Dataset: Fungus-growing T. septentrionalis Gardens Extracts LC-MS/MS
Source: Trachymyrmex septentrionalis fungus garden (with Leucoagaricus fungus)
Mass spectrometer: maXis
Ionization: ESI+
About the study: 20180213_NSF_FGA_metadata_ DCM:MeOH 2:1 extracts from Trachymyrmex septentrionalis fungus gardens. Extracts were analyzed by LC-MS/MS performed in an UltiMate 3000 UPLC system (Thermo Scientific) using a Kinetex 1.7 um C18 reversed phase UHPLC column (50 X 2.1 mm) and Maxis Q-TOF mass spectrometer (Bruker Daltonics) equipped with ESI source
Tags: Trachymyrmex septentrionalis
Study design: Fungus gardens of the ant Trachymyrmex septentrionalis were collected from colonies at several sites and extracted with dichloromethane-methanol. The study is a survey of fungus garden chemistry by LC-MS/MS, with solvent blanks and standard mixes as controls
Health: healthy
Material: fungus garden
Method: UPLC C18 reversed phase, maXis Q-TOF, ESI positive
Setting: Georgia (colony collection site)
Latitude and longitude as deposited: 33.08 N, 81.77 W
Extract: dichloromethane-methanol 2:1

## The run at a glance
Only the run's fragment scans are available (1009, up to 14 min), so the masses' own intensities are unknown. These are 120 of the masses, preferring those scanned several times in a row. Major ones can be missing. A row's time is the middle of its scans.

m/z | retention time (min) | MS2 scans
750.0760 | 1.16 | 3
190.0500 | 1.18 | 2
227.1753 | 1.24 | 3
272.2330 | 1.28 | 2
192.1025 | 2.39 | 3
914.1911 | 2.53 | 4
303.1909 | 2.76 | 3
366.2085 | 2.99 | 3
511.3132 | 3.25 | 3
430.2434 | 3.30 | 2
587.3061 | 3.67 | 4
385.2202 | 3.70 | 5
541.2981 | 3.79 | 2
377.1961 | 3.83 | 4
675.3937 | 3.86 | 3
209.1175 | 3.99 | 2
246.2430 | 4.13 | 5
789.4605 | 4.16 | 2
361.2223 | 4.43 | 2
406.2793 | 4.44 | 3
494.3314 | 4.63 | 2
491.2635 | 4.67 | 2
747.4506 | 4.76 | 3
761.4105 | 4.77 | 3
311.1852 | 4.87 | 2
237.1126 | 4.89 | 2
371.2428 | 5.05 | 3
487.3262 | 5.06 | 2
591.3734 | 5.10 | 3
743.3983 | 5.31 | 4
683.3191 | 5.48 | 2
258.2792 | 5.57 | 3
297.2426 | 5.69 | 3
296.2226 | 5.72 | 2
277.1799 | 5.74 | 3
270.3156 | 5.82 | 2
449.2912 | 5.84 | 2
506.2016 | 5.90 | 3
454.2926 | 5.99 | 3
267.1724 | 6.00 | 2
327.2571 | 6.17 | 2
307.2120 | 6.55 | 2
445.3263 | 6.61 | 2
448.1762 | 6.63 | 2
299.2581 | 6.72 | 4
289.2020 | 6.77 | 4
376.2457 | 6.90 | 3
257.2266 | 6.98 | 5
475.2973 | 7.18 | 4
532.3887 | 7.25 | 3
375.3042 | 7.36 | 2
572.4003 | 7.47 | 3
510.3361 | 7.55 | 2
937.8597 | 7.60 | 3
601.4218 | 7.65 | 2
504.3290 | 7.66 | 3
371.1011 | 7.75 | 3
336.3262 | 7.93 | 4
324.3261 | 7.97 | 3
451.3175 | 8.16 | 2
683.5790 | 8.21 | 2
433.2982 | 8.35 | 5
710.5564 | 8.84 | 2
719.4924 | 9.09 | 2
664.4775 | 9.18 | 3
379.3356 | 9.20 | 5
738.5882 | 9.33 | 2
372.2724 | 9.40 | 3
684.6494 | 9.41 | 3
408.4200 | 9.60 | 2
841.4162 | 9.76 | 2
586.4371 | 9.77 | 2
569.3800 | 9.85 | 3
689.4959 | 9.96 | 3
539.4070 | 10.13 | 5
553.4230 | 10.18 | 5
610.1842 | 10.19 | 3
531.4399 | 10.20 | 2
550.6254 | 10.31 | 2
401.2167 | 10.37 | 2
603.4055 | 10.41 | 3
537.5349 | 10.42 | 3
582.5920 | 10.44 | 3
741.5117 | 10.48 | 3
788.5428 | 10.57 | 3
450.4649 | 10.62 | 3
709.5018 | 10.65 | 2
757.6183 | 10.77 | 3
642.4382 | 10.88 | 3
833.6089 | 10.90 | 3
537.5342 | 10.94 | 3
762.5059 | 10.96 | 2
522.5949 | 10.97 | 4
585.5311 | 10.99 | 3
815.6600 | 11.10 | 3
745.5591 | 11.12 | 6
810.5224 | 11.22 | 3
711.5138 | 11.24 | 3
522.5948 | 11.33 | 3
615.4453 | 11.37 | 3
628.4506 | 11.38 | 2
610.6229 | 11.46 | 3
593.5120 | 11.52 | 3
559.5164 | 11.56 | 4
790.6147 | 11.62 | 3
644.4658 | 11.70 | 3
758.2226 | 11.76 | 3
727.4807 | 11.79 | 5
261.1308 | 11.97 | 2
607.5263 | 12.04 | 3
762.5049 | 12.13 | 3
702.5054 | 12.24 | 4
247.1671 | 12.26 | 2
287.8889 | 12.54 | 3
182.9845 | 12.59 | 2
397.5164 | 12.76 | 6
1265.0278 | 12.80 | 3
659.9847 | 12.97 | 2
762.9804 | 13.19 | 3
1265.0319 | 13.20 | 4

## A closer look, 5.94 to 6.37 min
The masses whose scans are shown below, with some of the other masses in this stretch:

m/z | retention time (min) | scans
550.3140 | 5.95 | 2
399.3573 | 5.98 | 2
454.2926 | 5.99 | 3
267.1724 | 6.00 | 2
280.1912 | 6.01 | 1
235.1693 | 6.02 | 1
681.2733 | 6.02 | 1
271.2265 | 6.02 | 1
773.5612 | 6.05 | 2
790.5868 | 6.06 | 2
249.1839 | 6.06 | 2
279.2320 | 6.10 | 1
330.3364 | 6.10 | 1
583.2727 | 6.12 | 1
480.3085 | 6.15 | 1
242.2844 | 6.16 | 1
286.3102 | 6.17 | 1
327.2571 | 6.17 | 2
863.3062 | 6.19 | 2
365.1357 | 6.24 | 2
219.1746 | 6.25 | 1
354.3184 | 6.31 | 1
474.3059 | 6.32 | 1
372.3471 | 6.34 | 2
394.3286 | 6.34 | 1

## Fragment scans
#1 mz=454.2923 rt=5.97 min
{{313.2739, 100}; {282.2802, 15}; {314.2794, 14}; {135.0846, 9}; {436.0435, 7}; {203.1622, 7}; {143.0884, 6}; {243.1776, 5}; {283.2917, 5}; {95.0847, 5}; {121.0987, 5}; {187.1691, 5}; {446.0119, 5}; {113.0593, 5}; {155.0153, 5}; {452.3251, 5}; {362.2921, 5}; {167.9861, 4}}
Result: Lipid: LPE 16:0 (C21H44NO7P, [M+H]+).
Assigned peaks: 95.0847 C7H11+; 113.0593 C6H9O2+; 187.1691 C11H23O2+; 282.2802 C18H36NO+; 313.2739 C19H37O3+

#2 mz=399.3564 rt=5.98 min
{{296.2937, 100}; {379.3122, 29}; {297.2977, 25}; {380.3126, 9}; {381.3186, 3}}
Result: [M+H]+ of C23H46N2O3; probably pendecamaine, CCCCCCCCCCCCCCCC(=O)NCCC[N+](C)(C)CC(=O)[O-] or a near isomer. Confidence 0.78. Likely class: Carboxylic acids and derivatives.
Assigned peaks: 296.2937 C19H38NO+

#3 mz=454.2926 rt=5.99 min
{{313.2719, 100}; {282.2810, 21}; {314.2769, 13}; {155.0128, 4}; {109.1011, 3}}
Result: [M+H]+ of LPE 16:0, C21H44NO7P (rule-based lipid annotation).
Assigned peaks: 282.2810 C18H36NO+; 313.2719 C19H37O3+

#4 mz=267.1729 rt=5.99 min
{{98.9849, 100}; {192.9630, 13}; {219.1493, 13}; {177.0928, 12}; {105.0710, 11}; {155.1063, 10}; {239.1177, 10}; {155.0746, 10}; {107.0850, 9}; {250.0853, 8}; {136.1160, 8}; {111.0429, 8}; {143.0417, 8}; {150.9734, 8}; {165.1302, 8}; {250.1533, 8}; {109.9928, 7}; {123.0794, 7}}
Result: Ion formula probably C12H28O4P+. Confidence 0.53. Likely class: Organic phosphoric acids and derivatives.
Assigned peaks: 98.9849 H4O4P+; 105.0710 C8H9+; 107.0850 C8H11+; 123.0794 C8H11O+

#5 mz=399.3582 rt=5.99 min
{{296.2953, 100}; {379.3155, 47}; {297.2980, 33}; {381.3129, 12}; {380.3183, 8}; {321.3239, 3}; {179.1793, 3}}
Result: [M+H]+ of C23H46N2O3; probably pendecamaine, CCCCCCCCCCCCCCCC(=O)NCCC[N+](C)(C)CC(=O)[O-] or a near isomer. Confidence 0.77. Likely class: Carboxylic acids and derivatives.
Assigned peaks: 296.2953 C19H38NO+

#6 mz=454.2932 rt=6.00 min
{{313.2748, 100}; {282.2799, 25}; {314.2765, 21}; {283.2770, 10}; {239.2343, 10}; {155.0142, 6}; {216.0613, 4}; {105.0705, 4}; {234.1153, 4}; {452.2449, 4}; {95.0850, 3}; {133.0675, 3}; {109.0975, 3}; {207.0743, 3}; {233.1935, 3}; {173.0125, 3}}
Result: LPE 16:0, C21H44NO7P, [M+H]+; lysophosphatidylethanolamine by its class-specific fragments.
Assigned peaks: 282.2799 C18H36NO+; 313.2748 C19H37O3+

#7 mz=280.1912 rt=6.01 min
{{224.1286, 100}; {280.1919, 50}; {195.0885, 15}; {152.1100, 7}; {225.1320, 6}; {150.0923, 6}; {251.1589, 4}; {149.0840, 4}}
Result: C16H26NO3+; most likely C16H25NO3 as [M+H]+. No structure assigned. Confidence 0.95.
Assigned peaks: 150.0923 C9H12NO+; 195.0885 C10H13NO3+•; 224.1286 C12H18NO3+; 280.1919 C16H26NO3+ precursor

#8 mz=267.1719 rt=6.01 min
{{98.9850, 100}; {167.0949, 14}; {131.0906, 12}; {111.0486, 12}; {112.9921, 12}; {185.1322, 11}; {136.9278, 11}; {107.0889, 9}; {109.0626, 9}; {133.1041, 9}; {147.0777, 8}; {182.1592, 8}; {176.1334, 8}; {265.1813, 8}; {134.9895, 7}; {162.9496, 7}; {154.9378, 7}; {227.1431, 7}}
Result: Ion formula probably C12H28O4P+. Confidence 0.82.
Assigned peaks: 98.9850 H4O4P+

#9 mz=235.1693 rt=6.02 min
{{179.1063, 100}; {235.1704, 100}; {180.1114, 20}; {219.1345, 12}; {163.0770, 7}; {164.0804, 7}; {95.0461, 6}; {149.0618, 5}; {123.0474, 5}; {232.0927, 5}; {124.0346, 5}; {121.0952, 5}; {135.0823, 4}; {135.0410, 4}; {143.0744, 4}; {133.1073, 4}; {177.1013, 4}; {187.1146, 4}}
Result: Ion formula probably C15H23O2+. May be an in-source fragment. Confidence 0.69.
Assigned peaks: 179.1063 C11H15O2+; 235.1704 C15H23O2+ precursor

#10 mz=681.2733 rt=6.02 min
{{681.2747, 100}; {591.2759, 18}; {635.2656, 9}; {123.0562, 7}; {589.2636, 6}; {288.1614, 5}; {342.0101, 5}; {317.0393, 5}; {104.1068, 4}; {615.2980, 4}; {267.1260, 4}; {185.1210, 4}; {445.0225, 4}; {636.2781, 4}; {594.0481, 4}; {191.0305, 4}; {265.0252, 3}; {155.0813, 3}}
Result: Neutral losses: CH2O2 to 635.2656. Fragments with one fitting formula: 104.1068 C5H14NO+. Possible markers: 104.1068 (choline).

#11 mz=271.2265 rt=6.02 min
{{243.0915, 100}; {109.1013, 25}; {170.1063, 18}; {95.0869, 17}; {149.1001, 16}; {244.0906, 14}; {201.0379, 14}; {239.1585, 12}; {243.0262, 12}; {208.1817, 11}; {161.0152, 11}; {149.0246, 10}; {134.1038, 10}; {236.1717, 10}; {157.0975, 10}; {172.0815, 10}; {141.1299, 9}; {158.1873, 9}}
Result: Ion formula probably C16H31O3+. The call may need more than this one scan.

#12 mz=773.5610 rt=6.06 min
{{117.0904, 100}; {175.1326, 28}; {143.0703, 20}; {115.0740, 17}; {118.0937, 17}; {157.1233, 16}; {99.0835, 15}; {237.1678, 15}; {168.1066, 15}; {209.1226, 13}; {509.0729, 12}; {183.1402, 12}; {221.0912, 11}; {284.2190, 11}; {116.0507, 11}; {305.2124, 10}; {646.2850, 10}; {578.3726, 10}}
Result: Fragments with one fitting formula: 157.1233 C9H17O2+, 116.0507 C8H6N+.

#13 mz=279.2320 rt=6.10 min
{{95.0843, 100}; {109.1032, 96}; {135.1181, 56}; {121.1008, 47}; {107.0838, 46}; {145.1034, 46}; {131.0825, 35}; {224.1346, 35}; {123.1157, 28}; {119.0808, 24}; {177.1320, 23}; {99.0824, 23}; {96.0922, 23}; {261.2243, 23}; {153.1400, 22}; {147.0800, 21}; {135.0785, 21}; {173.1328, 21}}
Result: Composition C18H31O2+; not identified further. Some main peaks are unassigned, so the spectrum may be mixed.

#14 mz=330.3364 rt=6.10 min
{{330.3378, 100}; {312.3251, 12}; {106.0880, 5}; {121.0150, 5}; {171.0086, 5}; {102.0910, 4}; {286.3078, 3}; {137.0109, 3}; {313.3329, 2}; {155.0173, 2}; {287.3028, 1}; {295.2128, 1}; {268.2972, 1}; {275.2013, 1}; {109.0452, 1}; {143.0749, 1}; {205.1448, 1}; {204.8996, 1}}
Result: Composition C20H44NO2+; not identified further.

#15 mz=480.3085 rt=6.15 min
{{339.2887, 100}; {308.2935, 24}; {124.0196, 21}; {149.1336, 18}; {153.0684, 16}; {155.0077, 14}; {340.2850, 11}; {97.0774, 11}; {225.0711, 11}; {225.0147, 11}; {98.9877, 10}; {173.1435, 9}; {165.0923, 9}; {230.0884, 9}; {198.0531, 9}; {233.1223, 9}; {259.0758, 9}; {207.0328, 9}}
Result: Fragments are those of a lysophosphatidylethanolamine. Mass fits LPE 18:1, C23H46NO7P, as [M+H]+.
Assigned peaks: 149.1336 C11H17+; 153.0684 C5H14O3P+; 165.0923 C10H13O2+; 198.0531 C5H13NO5P+; 225.0147 C6H10O7P+; 308.2935 C20H38NO+; 339.2887 C21H39O3+; 340.2850 C20H38NO3+

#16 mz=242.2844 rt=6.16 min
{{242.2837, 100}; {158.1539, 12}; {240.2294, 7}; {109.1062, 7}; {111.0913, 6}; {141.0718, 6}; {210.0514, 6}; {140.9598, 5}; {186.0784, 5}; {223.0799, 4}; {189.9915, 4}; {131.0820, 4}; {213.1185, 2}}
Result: Ion formula probably C16H36N+.

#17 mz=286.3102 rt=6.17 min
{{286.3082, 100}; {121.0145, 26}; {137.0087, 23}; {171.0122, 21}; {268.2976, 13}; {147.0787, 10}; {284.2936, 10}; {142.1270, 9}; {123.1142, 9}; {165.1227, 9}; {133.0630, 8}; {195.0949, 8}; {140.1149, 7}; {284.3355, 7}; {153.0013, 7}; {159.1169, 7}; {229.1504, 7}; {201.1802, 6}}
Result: Ion formula probably C18H40NO+.

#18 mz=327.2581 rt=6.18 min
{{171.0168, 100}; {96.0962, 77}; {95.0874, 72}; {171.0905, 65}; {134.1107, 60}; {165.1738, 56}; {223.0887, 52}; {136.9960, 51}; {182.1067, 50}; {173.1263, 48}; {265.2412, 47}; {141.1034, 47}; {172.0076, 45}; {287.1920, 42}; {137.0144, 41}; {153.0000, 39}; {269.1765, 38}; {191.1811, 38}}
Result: Unknown.

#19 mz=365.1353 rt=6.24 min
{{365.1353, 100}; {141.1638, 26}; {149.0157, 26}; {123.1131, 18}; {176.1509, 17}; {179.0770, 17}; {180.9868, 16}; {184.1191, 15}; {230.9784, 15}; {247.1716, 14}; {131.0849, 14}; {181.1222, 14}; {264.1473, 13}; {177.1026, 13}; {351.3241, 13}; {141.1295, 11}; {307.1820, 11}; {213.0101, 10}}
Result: Composition C20H22NaO5+; not identified further. This ion alone may not settle the call.

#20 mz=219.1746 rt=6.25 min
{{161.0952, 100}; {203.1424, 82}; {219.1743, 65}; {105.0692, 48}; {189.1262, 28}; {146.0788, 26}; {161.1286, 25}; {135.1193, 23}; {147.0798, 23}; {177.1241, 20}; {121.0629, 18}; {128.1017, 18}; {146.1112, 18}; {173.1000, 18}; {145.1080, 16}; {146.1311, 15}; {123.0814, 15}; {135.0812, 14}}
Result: Composition C15H23O+; not identified further. Confidence 0.98.
Assigned peaks: 105.0692 C8H9+; 123.0814 C8H11O+; 135.0812 C9H11O+; 147.0798 C10H11O+; 161.0952 C11H13O+; 189.1262 C13H17O+; 203.1424 C14H19O+; 219.1743 C15H23O+ precursor
Candidates for C15H22O [M+H]+, with the chance of each: 8-Hydroxycalamenene, Cc1cc(O)c2c(c1)C(C(C)C)CCC2C 0.06; 3,4,4a,8,8-pentamethyl-6,7-dihydro-5H-naphthalen-2-one, CC1=C(C)C2(C)CCCC(C)(C)C2=CC1=O 0.06; CC1=CC(=O)C=C2CC(C(C)C)CCC12C 0.06; none of these 0.82

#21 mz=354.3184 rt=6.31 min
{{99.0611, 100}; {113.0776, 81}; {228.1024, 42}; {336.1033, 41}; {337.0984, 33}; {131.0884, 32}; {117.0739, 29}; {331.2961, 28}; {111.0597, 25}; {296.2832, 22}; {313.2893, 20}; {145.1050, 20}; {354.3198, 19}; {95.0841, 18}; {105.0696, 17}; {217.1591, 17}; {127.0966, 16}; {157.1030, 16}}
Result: Fragments with one fitting formula: 105.0696 C8H9+.

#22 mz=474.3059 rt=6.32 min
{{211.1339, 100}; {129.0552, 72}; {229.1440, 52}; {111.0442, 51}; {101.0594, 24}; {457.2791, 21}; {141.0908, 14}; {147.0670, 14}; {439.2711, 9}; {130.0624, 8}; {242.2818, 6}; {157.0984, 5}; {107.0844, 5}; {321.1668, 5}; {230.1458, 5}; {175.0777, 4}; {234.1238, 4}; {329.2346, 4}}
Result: Composition C24H44NO8+; not identified further. Confidence 0.97.
Assigned peaks: 101.0594 C5H9O2+; 107.0844 C8H11+; 111.0442 C6H7O2+; 129.0552 C6H9O3+; 141.0908 C8H13O2+; 211.1339 C12H19O3+; 229.1440 C12H21O4+; 439.2711 C24H39O7+; 457.2791 C24H41O8+

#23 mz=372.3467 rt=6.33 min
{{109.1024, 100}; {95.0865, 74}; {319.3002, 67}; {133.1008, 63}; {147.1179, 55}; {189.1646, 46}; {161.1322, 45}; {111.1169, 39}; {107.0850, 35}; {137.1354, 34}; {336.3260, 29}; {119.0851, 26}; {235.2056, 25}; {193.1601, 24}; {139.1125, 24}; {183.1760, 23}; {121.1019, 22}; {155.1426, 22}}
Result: Ion formula probably C22H46NO3+. Confidence 0.78.
Assigned peaks: 95.0865 C7H11+; 107.0850 C8H11+; 109.1024 C8H13+; 111.1169 C8H15+; 119.0851 C9H11+; 121.1019 C9H13+; 133.1008 C10H13+; 139.1125 C9H15O+; 147.1179 C11H15+; 155.1426 C10H19O+; 161.1322 C12H17+; 183.1760 C12H23O+; 189.1646 C14H21+; 193.1601 C13H21O+; 319.3002 C22H39O+; 336.3260 C22H42NO+

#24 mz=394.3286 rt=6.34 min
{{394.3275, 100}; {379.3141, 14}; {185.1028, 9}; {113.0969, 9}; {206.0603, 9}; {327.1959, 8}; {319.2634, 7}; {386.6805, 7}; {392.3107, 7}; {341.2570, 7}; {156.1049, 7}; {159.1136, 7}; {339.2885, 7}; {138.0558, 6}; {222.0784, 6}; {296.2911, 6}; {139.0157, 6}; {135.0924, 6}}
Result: Ion formula probably C22H45NNaO3+. This ion alone may not settle the call.

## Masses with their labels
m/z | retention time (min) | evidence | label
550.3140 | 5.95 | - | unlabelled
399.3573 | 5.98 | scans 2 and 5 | likely pendecamaine or an isomer, C23H46N2O3 [M+H]+, usually a lab contaminant
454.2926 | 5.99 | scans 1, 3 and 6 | LPE 16:0, C21H44NO7P [M+H]+
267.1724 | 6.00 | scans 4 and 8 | tentatively C12H28O4P+
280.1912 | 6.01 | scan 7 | probably C16H25NO3 [M+H]+
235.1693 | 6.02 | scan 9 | tentatively C15H23O2+
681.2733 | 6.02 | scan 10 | unlabelled
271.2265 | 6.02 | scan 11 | tentatively C16H31O3+
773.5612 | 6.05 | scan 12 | unlabelled
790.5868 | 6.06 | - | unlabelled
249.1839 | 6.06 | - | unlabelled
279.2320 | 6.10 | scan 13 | probably C18H31O2+ (the spectrum may be mixed)
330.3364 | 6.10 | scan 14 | probably C20H44NO2+
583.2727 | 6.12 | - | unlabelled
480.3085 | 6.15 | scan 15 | LPE 18:1, C23H46NO7P [M+H]+
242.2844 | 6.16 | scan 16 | tentatively C16H36N+
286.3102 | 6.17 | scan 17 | tentatively C18H40NO+
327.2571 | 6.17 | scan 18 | unlabelled
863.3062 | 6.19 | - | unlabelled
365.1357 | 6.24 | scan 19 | probably C20H22NaO5+
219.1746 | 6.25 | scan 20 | C15H23O+
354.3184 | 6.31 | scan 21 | unlabelled
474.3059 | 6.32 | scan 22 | C24H44NO8+
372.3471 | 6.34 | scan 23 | tentatively C22H46NO3+
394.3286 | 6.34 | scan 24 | tentatively C22H45NNaO3+